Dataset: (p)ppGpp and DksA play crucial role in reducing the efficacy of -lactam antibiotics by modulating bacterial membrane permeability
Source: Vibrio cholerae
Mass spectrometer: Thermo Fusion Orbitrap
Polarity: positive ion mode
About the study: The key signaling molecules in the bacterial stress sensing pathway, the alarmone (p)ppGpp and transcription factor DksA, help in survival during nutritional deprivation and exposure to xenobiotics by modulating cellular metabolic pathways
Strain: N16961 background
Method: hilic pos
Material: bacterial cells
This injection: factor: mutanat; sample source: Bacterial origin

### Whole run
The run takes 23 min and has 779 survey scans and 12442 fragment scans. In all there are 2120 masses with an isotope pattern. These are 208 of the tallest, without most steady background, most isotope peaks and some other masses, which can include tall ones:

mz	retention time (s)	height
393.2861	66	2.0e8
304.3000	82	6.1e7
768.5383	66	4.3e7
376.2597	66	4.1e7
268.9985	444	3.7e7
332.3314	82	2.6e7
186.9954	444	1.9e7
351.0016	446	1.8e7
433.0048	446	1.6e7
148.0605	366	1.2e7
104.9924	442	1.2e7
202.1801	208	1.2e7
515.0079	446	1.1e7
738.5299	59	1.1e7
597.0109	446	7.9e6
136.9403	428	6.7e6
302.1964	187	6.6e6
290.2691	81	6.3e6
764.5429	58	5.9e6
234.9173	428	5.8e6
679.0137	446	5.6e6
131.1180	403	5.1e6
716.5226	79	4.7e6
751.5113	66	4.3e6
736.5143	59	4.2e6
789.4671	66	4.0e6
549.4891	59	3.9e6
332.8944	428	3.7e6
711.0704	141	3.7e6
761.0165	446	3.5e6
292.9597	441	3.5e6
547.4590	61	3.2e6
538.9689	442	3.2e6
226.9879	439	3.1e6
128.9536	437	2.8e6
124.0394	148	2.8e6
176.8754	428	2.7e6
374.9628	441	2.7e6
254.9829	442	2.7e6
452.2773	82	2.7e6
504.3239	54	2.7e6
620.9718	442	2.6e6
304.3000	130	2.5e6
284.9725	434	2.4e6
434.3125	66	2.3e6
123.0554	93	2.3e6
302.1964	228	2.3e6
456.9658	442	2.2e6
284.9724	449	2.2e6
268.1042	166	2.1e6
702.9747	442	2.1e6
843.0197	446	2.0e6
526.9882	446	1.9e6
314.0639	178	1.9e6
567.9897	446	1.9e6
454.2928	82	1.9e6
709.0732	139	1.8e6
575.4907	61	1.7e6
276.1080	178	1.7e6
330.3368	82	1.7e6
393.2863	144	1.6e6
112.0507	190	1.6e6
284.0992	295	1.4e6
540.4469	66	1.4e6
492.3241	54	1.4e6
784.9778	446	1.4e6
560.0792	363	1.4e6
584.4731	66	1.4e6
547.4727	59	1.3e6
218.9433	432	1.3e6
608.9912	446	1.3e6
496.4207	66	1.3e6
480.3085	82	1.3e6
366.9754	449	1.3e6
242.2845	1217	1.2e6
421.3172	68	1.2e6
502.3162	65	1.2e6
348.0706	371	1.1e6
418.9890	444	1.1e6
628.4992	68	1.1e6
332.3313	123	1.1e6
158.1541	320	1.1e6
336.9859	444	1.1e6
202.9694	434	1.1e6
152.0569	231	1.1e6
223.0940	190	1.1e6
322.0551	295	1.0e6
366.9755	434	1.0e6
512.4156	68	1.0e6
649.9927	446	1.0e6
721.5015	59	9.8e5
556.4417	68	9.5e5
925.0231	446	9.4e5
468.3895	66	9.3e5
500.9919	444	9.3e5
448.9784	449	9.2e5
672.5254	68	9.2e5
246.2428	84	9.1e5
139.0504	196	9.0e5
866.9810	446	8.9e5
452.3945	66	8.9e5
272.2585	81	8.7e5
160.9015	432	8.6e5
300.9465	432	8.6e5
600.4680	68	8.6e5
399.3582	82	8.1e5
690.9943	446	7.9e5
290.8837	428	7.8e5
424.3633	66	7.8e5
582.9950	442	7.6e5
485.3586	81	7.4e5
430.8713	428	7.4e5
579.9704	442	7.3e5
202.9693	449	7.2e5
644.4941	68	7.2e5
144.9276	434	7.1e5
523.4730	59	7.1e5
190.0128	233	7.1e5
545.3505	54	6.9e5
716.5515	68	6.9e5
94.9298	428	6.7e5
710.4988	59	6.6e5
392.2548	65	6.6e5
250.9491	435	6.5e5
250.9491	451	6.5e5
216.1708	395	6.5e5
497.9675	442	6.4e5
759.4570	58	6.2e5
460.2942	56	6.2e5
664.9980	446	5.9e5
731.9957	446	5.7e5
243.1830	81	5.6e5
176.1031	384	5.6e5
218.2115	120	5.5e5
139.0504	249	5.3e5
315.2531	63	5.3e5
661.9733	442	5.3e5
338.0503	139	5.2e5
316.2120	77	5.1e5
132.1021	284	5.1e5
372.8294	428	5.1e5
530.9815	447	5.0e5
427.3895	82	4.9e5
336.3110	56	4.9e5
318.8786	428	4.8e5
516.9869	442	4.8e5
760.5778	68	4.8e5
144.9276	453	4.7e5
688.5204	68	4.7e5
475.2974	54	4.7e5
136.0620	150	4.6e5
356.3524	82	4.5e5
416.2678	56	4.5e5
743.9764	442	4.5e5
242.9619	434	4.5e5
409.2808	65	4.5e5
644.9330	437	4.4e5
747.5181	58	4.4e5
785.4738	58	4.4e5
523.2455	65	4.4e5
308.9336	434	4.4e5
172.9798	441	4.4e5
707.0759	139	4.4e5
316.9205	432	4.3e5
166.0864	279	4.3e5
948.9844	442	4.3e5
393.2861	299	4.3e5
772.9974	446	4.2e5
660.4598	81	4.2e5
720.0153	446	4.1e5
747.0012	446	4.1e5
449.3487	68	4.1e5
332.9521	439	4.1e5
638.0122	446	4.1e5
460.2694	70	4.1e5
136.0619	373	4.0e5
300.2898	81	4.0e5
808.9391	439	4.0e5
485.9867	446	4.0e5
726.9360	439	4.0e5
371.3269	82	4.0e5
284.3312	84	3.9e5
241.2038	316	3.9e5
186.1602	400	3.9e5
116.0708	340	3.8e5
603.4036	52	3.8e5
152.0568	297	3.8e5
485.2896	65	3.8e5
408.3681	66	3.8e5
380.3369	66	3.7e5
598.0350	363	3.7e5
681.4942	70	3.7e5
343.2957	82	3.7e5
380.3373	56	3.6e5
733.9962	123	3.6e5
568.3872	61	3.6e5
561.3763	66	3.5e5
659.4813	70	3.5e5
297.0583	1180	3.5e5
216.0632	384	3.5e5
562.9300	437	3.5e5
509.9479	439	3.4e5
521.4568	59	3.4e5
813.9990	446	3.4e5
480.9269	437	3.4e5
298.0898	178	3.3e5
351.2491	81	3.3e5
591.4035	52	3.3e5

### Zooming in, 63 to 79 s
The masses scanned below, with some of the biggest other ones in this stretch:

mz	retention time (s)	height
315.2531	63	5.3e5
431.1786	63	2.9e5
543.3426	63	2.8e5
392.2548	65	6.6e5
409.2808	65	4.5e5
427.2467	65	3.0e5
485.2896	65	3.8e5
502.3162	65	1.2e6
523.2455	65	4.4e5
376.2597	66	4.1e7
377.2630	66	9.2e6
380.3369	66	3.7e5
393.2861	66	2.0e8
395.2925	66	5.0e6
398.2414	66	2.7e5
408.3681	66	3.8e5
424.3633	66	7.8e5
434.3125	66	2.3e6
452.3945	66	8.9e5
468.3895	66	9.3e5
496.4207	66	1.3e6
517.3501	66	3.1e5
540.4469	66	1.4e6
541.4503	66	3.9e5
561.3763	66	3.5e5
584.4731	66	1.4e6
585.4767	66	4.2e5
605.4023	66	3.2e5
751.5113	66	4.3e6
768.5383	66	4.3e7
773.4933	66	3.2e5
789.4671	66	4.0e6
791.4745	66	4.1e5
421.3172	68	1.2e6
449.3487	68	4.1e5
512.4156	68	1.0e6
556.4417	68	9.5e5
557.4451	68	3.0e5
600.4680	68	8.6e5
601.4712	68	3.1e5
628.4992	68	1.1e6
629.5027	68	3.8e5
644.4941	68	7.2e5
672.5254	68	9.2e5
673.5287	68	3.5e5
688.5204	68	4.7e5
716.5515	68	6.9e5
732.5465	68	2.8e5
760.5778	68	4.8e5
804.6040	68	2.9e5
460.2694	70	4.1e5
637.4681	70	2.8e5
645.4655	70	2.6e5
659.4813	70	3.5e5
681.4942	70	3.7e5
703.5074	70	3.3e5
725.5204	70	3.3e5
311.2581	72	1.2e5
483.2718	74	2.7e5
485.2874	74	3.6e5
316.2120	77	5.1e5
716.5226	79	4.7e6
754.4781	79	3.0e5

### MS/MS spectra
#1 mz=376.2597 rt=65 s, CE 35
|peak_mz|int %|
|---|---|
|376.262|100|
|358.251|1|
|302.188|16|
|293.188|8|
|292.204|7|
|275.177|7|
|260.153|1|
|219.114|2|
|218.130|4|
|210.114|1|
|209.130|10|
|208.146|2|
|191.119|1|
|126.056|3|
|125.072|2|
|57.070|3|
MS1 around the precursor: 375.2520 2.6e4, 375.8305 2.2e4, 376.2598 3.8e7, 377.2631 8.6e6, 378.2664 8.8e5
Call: Ion formula C21H34N3O3+; adduct and structure open. Confidence 0.94.
Peaks: 376.262 C21H34N3O3+ (precursor); 358.251 C21H32N3O2+; 302.188 C17H24N3O2+; 293.188 C16H25N2O3+; 292.204 C16H26N3O2+; 275.177 C16H23N2O2+; 219.114 C12H15N2O2+; 218.130 C12H16N3O+; 210.114 C11H16NO3+; 209.130 C11H17N2O2+; 208.146 C11H18N3O+; 191.119 C11H15N2O+; 126.056 C6H8NO2+; 125.072 C6H9N2O+; 57.070 C4H9+

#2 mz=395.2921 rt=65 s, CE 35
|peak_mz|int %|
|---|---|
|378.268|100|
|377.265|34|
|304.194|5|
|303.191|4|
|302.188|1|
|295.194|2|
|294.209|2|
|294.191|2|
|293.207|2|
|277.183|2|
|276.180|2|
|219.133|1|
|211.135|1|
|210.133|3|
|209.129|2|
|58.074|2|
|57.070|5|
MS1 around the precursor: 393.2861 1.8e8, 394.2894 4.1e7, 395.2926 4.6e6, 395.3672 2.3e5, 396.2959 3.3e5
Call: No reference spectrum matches. No formula scored well. Mass differences fit NH3 to 378.268.

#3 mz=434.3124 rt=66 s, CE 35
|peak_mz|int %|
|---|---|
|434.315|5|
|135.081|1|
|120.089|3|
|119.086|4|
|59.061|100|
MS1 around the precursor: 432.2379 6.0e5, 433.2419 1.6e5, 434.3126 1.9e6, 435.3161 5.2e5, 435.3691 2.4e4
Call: Ion formula C23H40N5O3+; adduct and structure open. Another ion of the same compound would help confirm this. Confidence 0.95.
Peaks: 434.315 C23H40N5O3+ (precursor); 59.061 C2H7N2+

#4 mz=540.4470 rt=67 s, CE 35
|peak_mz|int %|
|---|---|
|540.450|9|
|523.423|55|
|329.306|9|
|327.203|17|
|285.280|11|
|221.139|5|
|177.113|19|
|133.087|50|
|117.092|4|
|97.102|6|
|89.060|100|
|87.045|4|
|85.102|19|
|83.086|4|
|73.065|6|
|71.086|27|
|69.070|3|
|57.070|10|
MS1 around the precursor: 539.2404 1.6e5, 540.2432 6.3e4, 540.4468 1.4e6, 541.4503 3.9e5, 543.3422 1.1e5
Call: Tentatively CCCCCCCCCCCCCCOCCOCCOCCOCCOCCOCCOCCO or a related isomer (C28H58O8, [M+NH4]+). Confidence 0.51.
Possible structures for C28H58O8 [M+NH4]+ (probability): CCCCCCCCCCCCCCOCCOCCOCCOCCOCCOCCOCCO: 0.34; none of these: 0.66
Peaks: 540.450 C28H62NO8+ (precursor); 523.423 C28H59O8+; 327.203 C14H31O8+; 285.280 C18H37O2+; 117.092 C6H13O2+; 97.102 C7H13+; 85.102 C6H13+; 73.065 C4H9O+; 71.086 C5H11+; 57.070 C4H9+

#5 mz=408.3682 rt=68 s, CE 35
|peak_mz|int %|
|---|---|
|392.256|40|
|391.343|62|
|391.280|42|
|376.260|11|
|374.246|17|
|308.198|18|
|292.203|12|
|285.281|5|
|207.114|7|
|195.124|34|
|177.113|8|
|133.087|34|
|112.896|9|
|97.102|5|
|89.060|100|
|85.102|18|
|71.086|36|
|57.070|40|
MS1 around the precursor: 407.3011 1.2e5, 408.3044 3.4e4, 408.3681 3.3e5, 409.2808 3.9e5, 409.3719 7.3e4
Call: Ion C22H50NO5+, likely [M+NH4]+ of C22H46O5; structure open. Confidence 0.90. Class: Organooxygen compounds.
Possible structures for C22H46O5 [M+NH4]+ (probability): 2-[2-[2-(2-tetradecoxyethoxy)ethoxy]ethoxy]ethanol, CCCCCCCCCCCCCCOCCOCCOCCOCCO: 0.52; none of these: 0.48
Peaks: 391.343 C22H47O5+; 195.124 C8H19O5+; 97.102 C7H13+; 85.102 C6H13+; 71.086 C5H11+; 57.070 C4H9+

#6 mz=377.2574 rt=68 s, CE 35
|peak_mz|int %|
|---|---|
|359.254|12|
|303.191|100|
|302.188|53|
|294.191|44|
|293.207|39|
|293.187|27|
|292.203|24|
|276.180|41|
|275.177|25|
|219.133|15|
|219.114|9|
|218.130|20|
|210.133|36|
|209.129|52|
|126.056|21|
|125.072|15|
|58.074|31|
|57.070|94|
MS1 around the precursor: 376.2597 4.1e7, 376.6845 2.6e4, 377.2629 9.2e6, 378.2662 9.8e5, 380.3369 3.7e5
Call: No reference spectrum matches. No formula scored well. The spectrum may be mixed.

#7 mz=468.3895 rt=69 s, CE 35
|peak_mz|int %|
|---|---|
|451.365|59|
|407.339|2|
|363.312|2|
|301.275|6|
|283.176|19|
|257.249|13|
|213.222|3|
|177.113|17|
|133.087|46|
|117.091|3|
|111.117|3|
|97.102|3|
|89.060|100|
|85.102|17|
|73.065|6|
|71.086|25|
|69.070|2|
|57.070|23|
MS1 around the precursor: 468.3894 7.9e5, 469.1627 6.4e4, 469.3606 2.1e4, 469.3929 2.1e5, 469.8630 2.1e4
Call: Tentatively Hexaethylene glycol monododecyl ether, CCCCCCCCCCCCOCCOCCOCCOCCOCCOCCO or a related isomer (C24H50O7, [M+NH4]+). Confidence 0.57. Class: Organooxygen compounds.
Peaks: 451.365 C24H51O7+; 283.176 C12H27O7+; 257.249 C16H33O2+; 85.102 C6H13+; 73.065 C4H9O+; 71.086 C5H11+; 57.070 C4H9+

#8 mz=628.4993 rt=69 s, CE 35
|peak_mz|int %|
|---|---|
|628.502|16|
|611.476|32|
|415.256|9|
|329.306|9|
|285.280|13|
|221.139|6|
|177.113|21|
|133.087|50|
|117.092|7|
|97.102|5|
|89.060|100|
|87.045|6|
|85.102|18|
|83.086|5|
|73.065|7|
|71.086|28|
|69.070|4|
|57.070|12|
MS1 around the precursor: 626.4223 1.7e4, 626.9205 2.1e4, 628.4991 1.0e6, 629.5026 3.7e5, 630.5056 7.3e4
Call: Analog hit: Polidocanol | CCCCCCCCCCCCOCCOCCOCCOCCOCCOCCOCCOCCOCCO | [M+NH4]+ | delta +28.0313 | +C2H4. (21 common, 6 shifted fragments) So [M+NH4]+ of C32H66O10. Most simply C2H4 more (chain two carbons longer, or two methyls), position undetermined. The link is tentative.
Peaks: 628.502 C32H70NO10+ (precursor); 611.476 C32H67O10+; 415.256 C18H39O10+; 329.306 C20H41O3+; 285.280 C18H37O2+; 221.139 C10H21O5+; 177.113 C8H17O4+; 133.087 C6H13O3+; 117.092 C6H13O2+; 97.102 C7H13+; 89.060 C4H9O2+; 87.045 C4H7O2+; 85.102 C6H13+; 83.086 C6H11+; 73.065 C4H9O+; 71.086 C5H11+; 69.070 C5H9+; 57.070 C4H9+

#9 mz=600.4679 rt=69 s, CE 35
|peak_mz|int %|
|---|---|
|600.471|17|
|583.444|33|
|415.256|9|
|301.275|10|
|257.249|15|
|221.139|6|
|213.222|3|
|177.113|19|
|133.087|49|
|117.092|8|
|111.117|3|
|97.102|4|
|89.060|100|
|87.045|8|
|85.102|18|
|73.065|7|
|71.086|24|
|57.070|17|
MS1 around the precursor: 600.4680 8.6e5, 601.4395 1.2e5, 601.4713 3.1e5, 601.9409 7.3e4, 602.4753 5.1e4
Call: [M+NH4]+, C30H62O10, CCCCCCCCCCCCOCCOCCOCCOCCOCCOCCOCCOCCOCCO, Polidocanol [level 2] The spectrum does not place double bonds or branches.
Peaks: 600.471 C30H66NO10+ (precursor); 583.444 C30H63O10+; 415.256 C18H39O10+; 301.275 C18H37O3+; 257.249 C16H33O2+; 221.139 C10H21O5+; 213.222 C14H29O+; 177.113 C8H17O4+; 133.087 C6H13O3+; 117.092 C6H13O2+; 111.117 C8H15+; 97.102 C7H13+; 89.060 C4H9O2+; 87.045 C4H7O2+; 85.102 C6H13+; 73.065 C4H9O+; 71.086 C5H11+; 57.070 C4H9+

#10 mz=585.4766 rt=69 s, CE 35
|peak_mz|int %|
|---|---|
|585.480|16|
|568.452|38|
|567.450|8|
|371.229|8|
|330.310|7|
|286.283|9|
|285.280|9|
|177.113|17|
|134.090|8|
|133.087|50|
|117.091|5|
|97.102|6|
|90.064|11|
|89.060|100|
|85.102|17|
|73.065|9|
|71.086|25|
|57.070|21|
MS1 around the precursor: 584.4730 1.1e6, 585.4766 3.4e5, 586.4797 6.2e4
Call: Tentatively CCCCCCCCCCCCCCOCCOCCOCCOCCOCCOCCOCCOCCO or a related isomer (C30H62O9, [M+NH4]+). What was isolated is the M+1 isotope of that ion. Confidence 0.66.

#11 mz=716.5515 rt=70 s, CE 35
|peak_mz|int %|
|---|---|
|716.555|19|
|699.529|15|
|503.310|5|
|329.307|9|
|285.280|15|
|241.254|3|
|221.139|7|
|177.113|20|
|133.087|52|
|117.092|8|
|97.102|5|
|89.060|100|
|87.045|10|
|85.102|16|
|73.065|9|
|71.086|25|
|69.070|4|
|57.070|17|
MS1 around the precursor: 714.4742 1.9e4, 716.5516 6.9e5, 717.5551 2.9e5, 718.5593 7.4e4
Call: Tentatively CCCCCCCCCCCCCCOCCOCCOCCOCCOCCOCCOCCOCCOCCOCCOCCO or a related isomer (C36H74O12, [M+NH4]+). Confidence 0.55.
Peaks: 716.555 C36H78NO12+ (precursor); 699.529 C36H75O12+; 503.310 C22H47O12+; 329.307 C20H41O3+; 285.280 C18H37O2+; 221.139 C10H21O5+; 177.113 C8H17O4+; 133.087 C6H13O3+; 117.092 C6H13O2+; 97.102 C7H13+; 89.060 C4H9O2+; 87.045 C4H7O2+; 85.102 C6H13+; 73.065 C4H9O+; 71.086 C5H11+; 57.070 C4H9+

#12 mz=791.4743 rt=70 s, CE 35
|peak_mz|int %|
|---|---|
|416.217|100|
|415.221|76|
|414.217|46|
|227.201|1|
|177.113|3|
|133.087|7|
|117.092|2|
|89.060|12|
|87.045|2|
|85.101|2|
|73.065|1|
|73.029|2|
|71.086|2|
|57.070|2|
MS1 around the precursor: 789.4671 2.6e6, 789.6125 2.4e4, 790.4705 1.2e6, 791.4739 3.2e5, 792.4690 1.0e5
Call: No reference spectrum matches. No formula scored well.

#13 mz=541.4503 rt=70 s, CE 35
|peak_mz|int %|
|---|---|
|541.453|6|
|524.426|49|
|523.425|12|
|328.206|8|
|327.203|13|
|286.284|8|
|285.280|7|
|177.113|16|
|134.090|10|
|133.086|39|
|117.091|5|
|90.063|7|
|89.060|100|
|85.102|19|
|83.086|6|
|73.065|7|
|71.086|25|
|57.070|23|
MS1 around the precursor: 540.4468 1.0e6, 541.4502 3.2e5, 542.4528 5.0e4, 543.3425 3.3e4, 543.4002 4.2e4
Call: Tentatively CCCCCCCCCCCCCCOCCOCCOCCOCCOCCOCCOCCO or a related isomer (C28H58O8, [M+NH4]+). What was isolated is the M+1 isotope of that ion. Confidence 0.55.

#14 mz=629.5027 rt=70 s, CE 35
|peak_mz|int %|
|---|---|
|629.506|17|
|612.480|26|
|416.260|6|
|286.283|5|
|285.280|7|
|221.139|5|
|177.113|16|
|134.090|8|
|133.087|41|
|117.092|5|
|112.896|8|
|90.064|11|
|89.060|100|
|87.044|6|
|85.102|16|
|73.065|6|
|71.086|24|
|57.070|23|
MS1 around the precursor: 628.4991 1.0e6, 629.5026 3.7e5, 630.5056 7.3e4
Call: Ion C32H70NO10+, likely [M+NH4]+ of C32H66O10; structure open. Confidence 0.92. Class: Organooxygen compounds. What was isolated is the M+1 isotope of that ion.

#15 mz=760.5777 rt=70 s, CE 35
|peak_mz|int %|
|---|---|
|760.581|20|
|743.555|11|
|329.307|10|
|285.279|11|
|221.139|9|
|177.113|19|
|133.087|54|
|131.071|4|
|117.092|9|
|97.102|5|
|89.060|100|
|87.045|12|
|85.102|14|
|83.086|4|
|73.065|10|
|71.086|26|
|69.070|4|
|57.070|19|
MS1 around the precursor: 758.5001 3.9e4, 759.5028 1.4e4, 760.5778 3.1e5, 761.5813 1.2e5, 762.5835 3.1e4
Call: Tentatively CCCCCCCCCCCCCCOCCOCCOCCOCCOCCOCCOCCOCCOCCOCCOCCOCCO or a related isomer (C38H78O13, [M+NH4]+). Confidence 0.52. Class: Organooxygen compounds.
Peaks: 760.581 C38H82NO13+ (precursor); 743.555 C38H79O13+; 329.307 C20H41O3+; 285.279 C18H37O2+; 221.139 C10H21O5+; 177.113 C8H17O4+; 133.087 C6H13O3+; 117.092 C6H13O2+; 97.102 C7H13+; 89.060 C4H9O2+; 87.045 C4H7O2+; 85.102 C6H13+; 73.065 C4H9O+; 71.086 C5H11+; 57.070 C4H9+

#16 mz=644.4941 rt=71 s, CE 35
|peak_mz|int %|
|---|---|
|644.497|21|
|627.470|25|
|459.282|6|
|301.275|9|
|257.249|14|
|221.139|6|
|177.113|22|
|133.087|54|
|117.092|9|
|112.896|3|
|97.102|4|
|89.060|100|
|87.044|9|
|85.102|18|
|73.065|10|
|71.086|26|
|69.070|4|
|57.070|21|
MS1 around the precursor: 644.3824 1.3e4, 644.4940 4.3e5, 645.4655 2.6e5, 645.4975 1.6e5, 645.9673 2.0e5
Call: Tentatively CCCCCCCCCCCCOCCOCCOCCOCCOCCOCCOCCOCCOCCOCCO or a related isomer (C32H66O11, [M+NH4]+). Confidence 0.52.
Peaks: 644.497 C32H70NO11+ (precursor); 627.470 C32H67O11+; 459.282 C20H43O11+; 301.275 C18H37O3+; 257.249 C16H33O2+; 221.139 C10H21O5+; 177.113 C8H17O4+; 133.087 C6H13O3+; 117.092 C6H13O2+; 89.060 C4H9O2+; 87.044 C4H7O2+; 85.102 C6H13+; 73.065 C4H9O+; 71.086 C5H11+; 69.070 C5H9+; 57.070 C4H9+

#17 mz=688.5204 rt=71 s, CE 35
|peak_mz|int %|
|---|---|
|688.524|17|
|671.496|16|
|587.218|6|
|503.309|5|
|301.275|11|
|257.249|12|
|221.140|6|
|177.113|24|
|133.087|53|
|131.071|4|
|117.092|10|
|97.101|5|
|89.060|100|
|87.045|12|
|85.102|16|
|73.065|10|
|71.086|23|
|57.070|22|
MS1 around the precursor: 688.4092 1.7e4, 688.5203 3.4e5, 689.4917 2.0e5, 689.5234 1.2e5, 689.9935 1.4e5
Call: Tentatively CCCCCCCCCCCCOCCOCCOCCOCCOCCOCCOCCOCCOCCOCCOCCO or a related isomer (C34H70O12, [M+NH4]+). Confidence 0.55.
Peaks: 688.524 C34H74NO12+ (precursor); 671.496 C34H71O12+; 503.309 C22H47O12+; 301.275 C18H37O3+; 257.249 C16H33O2+; 221.140 C10H21O5+; 177.113 C8H17O4+; 133.087 C6H13O3+; 117.092 C6H13O2+; 97.101 C7H13+; 89.060 C4H9O2+; 87.045 C4H7O2+; 85.102 C6H13+; 73.065 C4H9O+; 71.086 C5H11+; 57.070 C4H9+

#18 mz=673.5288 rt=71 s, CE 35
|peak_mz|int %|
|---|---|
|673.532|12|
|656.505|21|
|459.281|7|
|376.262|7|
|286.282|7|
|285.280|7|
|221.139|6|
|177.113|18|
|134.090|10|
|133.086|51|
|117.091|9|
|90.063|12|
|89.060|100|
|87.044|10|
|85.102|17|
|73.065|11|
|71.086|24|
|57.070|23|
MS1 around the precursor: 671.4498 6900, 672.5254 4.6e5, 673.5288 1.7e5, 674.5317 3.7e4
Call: Ion C34H74NO11+, likely [M+NH4]+ of C34H70O11; structure open. What was isolated is the M+1 isotope of that ion. Confidence 0.75.

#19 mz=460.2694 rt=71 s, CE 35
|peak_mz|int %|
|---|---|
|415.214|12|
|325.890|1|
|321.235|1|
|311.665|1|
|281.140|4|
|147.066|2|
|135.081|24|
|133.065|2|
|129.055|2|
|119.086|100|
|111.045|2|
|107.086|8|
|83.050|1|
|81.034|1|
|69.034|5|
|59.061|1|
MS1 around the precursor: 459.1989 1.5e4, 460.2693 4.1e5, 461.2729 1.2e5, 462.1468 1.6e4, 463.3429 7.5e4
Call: Formula only (level 4): ion C26H38NO6+; adduct uncertain.
Peaks: 415.214 C24H31O6+; 281.140 C15H21O5+; 135.081 C9H11O+; 119.086 C9H11+; 107.086 C8H11+; 69.034 C4H5O+

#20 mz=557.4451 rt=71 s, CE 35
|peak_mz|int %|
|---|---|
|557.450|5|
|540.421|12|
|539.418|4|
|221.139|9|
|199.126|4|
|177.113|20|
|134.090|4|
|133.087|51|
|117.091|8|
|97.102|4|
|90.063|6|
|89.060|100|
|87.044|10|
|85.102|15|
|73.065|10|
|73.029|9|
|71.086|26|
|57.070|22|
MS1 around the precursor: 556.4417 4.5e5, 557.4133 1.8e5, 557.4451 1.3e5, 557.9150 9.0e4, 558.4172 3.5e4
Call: Tentatively Octaethylene glycol monododecyl ether, CCCCCCCCCCCCOCCOCCOCCOCCOCCOCCOCCOCCO or a related isomer (C28H58O9, [M+NH4]+). What was isolated is the M+1 isotope of that ion. Confidence 0.70. The spectrum may be mixed.

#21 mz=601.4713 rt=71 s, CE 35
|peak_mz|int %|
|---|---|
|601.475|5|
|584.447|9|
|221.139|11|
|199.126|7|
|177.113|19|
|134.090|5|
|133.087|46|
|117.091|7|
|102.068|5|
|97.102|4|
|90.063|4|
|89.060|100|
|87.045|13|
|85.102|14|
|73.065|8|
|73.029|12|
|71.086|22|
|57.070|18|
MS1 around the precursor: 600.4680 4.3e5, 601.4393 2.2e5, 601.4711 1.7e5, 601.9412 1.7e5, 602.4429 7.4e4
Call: [M+NH4]+ of C30H62O10; probably Polidocanol, CCCCCCCCCCCCOCCOCCOCCOCCOCCOCCOCCOCCOCCO or a near isomer. What was isolated is the M+1 isotope of that ion. Confidence 0.80. The spectrum may be mixed.

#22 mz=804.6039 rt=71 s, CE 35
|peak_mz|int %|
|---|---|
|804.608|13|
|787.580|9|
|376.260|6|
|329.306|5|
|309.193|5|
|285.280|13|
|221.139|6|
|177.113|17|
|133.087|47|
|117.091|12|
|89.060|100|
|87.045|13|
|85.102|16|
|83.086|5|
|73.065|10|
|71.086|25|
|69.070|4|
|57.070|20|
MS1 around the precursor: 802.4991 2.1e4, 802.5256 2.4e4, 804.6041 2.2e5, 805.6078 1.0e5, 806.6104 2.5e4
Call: Ion C40H86NO14+, likely [M+NH4]+ of C40H82O14; structure open. Confidence 0.89. Class: Organooxygen compounds.
Possible structures for C40H82O14 [M+NH4]+ (probability): CCCCCCCCCCCCCCOCCOCCOCCOCCOCCOCCOCCOCCOCCOCCOCCOCCOCCO: 0.49; none of these: 0.51
Peaks: 804.608 C40H86NO14+ (precursor); 787.580 C40H83O14+; 329.306 C20H41O3+; 309.193 C14H29O7+; 285.280 C18H37O2+; 221.139 C10H21O5+; 177.113 C8H17O4+; 133.087 C6H13O3+; 117.091 C6H13O2+; 89.060 C4H9O2+; 87.045 C4H7O2+; 85.102 C6H13+; 83.086 C6H11+; 73.065 C4H9O+; 71.086 C5H11+; 57.070 C4H9+

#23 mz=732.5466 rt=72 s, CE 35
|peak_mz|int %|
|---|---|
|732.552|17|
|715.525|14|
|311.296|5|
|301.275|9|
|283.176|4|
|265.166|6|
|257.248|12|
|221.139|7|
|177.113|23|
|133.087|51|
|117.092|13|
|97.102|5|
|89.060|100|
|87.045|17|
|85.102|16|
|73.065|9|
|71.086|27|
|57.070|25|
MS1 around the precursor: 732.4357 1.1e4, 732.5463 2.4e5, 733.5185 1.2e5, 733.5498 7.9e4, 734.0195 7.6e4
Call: Tentatively CCCCCCCCCCCCOCCOCCOCCOCCOCCOCCOCCOCCOCCOCCOCCOCCO or a related isomer (C36H74O13, [M+NH4]+). Confidence 0.51.
Peaks: 732.552 C36H78NO13+ (precursor); 715.525 C36H75O13+; 311.296 C20H39O2+; 301.275 C18H37O3+; 265.166 C12H25O6+; 257.248 C16H33O2+; 221.139 C10H21O5+; 177.113 C8H17O4+; 133.087 C6H13O3+; 117.092 C6H13O2+; 97.102 C7H13+; 89.060 C4H9O2+; 87.045 C4H7O2+; 85.102 C6H13+; 73.065 C4H9O+; 71.086 C5H11+; 57.070 C4H9+

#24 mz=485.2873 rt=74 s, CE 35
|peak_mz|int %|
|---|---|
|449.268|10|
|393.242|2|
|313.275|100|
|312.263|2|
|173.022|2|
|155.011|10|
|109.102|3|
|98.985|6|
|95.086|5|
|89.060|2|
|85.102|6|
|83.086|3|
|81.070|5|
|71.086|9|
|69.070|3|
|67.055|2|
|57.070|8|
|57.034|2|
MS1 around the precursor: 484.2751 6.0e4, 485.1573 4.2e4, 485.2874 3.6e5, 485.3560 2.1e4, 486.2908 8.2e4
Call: C22H45O9P, [M+H]+: LPG 16:0 or an isomer (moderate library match). The spectrum gives chain length, not branching or attachment site.
Peaks: 449.268 C22H42O7P+; 393.242 C19H38O6P+; 313.275 C19H37O3+; 173.022 C3H10O6P+; 155.011 C3H8O5P+; 109.102 C8H13+

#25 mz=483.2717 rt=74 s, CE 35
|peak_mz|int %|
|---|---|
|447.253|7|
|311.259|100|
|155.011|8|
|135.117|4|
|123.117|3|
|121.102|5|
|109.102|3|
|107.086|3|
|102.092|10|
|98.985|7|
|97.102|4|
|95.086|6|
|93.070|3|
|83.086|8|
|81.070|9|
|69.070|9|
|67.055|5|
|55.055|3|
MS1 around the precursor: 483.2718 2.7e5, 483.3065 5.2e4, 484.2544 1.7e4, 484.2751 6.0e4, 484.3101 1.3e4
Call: Ion C22H44O9P+, likely [M+H]+ of C22H43O9P; structure open. Confidence 0.96.
Peaks: 447.253 C22H40O7P+; 311.259 C19H35O3+; 155.011 C3H8O5P+; 135.117 C10H15+; 121.102 C9H13+; 98.985 H4O4P+; 97.102 C7H13+; 95.086 C7H11+; 83.086 C6H11+; 81.070 C6H9+; 69.070 C5H9+; 67.055 C5H7+

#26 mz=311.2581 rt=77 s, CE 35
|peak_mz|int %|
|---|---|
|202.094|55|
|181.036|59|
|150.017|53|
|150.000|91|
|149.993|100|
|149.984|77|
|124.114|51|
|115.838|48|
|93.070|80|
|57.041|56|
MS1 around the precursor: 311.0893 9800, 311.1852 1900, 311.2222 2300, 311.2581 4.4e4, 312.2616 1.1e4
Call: Ion formula C19H35O3+; adduct and structure open. This scan alone may not settle the call. Much of the strong signal is not assigned to this ion.

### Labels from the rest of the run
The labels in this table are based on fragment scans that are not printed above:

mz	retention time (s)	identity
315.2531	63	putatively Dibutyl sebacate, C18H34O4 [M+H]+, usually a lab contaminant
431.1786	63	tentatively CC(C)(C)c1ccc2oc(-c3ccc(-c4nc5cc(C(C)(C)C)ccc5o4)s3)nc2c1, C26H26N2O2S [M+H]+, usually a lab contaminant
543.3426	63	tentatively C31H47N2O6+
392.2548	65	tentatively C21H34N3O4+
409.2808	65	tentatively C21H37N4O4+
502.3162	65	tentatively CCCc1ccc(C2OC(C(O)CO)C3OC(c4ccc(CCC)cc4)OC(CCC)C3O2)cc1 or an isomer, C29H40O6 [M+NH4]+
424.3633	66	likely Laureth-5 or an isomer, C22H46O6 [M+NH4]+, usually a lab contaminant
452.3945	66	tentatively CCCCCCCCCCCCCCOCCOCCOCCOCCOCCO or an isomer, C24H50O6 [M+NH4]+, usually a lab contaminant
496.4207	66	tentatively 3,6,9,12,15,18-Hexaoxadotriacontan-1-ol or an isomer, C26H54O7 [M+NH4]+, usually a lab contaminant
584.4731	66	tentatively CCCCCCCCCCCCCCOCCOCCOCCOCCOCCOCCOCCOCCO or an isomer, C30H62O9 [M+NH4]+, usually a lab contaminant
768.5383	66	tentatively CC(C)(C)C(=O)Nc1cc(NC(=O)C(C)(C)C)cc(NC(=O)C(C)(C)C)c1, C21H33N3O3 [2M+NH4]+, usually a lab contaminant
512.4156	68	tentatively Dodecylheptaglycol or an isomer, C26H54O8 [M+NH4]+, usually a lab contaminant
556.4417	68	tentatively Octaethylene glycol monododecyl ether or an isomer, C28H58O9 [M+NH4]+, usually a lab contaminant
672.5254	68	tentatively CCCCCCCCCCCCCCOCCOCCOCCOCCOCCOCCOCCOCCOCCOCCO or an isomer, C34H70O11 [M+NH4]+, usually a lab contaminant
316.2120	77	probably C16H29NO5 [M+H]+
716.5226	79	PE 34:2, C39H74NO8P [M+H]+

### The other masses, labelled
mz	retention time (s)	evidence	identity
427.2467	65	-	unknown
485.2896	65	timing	probably [M+H]+ of the molecule that gives 502.3162 (C29H40O6)
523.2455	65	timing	probably [M+K]+ of the molecule that gives 502.3162 (C29H40O6)
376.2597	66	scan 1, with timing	probably [M+H]+ of the molecule that gives 768.5383 (C21H33N3O3), usually a lab contaminant
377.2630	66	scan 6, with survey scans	probably an isotope peak of 376.2597
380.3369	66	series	likely an ethoxylated polymer, in a series 44.026 Da apart in neutral mass
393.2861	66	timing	probably [M+NH4]+ of the molecule that gives 768.5383 (C21H33N3O3), usually a lab contaminant
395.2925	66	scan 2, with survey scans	probably an isotope peak of 393.2861
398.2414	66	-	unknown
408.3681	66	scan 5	probably C22H46O5 [M+NH4]+, in a PEG-type series, so probably a contaminant
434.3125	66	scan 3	probably C23H40N5O3+
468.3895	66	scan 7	tentatively Hexaethylene glycol monododecyl ether or an isomer, C24H50O7 [M+NH4]+, usually a lab contaminant
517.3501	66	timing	probably [M+K]+ of the molecule that gives 496.4207 (tentatively 3,6,9,12,15,18-Hexaoxadotriacontan-1-ol or an isomer), usually a lab contaminant
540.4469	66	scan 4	tentatively CCCCCCCCCCCCCCOCCOCCOCCOCCOCCOCCOCCO or an isomer, C28H58O8 [M+NH4]+, usually a lab contaminant
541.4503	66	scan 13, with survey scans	probably an isotope peak of 540.4469
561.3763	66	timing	probably [M+K]+ of the molecule that gives 540.4469 (tentatively CCCCCCCCCCCCCCOCCOCCOCCOCCOCCOCCOCCO or an isomer), usually a lab contaminant
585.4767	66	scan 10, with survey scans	probably an isotope peak of 584.4731
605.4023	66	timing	probably [M+K]+ of the molecule that gives 584.4731 (tentatively CCCCCCCCCCCCCCOCCOCCOCCOCCOCCOCCOCCOCCO or an isomer), usually a lab contaminant
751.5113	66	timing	probably [2M+H]+ of the molecule that gives 768.5383 (C21H33N3O3), usually a lab contaminant
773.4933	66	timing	probably [2M+Na]+ of the molecule that gives 768.5383 (C21H33N3O3), usually a lab contaminant
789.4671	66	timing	probably [2M+K]+ of the molecule that gives 768.5383 (C21H33N3O3), usually a lab contaminant
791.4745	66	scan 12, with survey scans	probably an isotope peak of 789.4671
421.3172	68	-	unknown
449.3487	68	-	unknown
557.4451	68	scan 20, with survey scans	probably an isotope peak of 556.4417
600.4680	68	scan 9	putatively Polidocanol or an isomer, C30H62O10 [M+NH4]+, usually a lab contaminant
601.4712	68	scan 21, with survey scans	probably an isotope peak of 600.4680
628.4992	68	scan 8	probably C32H66O10 [M+NH4]+, in a PEG-type series, so probably a contaminant
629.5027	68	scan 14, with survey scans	probably an isotope peak of 628.4992
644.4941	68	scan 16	tentatively CCCCCCCCCCCCOCCOCCOCCOCCOCCOCCOCCOCCOCCOCCO or an isomer, C32H66O11 [M+NH4]+, usually a lab contaminant
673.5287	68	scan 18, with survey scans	probably an isotope peak of 672.5254
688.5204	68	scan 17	tentatively CCCCCCCCCCCCOCCOCCOCCOCCOCCOCCOCCOCCOCCOCCOCCO or an isomer, C34H70O12 [M+NH4]+, usually a lab contaminant
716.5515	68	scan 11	tentatively CCCCCCCCCCCCCCOCCOCCOCCOCCOCCOCCOCCOCCOCCOCCOCCO or an isomer, C36H74O12 [M+NH4]+, usually a lab contaminant
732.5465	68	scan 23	tentatively CCCCCCCCCCCCOCCOCCOCCOCCOCCOCCOCCOCCOCCOCCOCCOCCO or an isomer, C36H74O13 [M+NH4]+, usually a lab contaminant
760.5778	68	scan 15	tentatively CCCCCCCCCCCCCCOCCOCCOCCOCCOCCOCCOCCOCCOCCOCCOCCOCCO or an isomer, C38H78O13 [M+NH4]+, usually a lab contaminant
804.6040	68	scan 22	probably C40H82O14 [M+NH4]+, in a PEG-type series, so probably a contaminant
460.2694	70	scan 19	C26H38NO6+
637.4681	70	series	likely an ethoxylated polymer, in a series 44.026 Da apart in neutral mass
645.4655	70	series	likely an ethoxylated polymer, in a series 44.026 Da apart in neutral mass
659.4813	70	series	likely an ethoxylated polymer, in a series 44.026 Da apart in neutral mass
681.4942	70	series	likely an ethoxylated polymer, in a series 44.026 Da apart in neutral mass
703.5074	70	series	likely an ethoxylated polymer, in a series 44.026 Da apart in neutral mass
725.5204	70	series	likely an ethoxylated polymer, in a series 44.026 Da apart in neutral mass
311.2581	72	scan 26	probably C19H35O3+ (the spectrum may be mixed)
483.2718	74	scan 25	probably C22H43O9P [M+H]+
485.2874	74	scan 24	tentatively LPG 16:0 or an isomer, C22H45O9P [M+H]+
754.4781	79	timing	probably [M+K]+ of the molecule that gives 716.5226 (PE 34:2)

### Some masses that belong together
- At 65 s, 3 masses probably come from one molecule, tentatively CCCc1ccc(C2OC(C(O)CO)C3OC(c4ccc(CCC)cc4)OC(CCC)C3O2)cc1 or an isomer (C29H40O6): 502.3162 [M+NH4]+, 485.2896 [M+H]+ and 523.2455 [M+K]+.
- At 66 s, 2 masses probably come from one molecule, tentatively CCCCCCCCCCCCCCOCCOCCOCCOCCOCCOCCOCCO or an isomer (C28H58O8), usually a lab contaminant: 540.4469 [M+NH4]+ and 561.3763 [M+K]+.
- At 66 s, 2 masses probably come from one molecule, tentatively CCCCCCCCCCCCCCOCCOCCOCCOCCOCCOCCOCCOCCO or an isomer (C30H62O9), usually a lab contaminant: 584.4731 [M+NH4]+ and 605.4023 [M+K]+.
- At 66 s, 2 masses probably come from one molecule, tentatively 3,6,9,12,15,18-Hexaoxadotriacontan-1-ol or an isomer (C26H54O7), usually a lab contaminant: 496.4207 [M+NH4]+ and 517.3501 [M+K]+.
- At 66 s, 6 masses probably come from one molecule, tentatively CC(C)(C)C(=O)Nc1cc(NC(=O)C(C)(C)C)cc(NC(=O)C(C)(C)C)c1 (C21H33N3O3), usually a lab contaminant: 768.5383 [2M+NH4]+, 376.2597 [M+H]+, 393.2861 [M+NH4]+, 751.5113 [2M+H]+, 773.4933 [2M+Na]+ and 789.4671 [2M+K]+.
- At 79 s, 2 masses probably come from one molecule, PE 34:2 (C39H74NO8P): 716.5226 [M+H]+ and 754.4781 [M+K]+.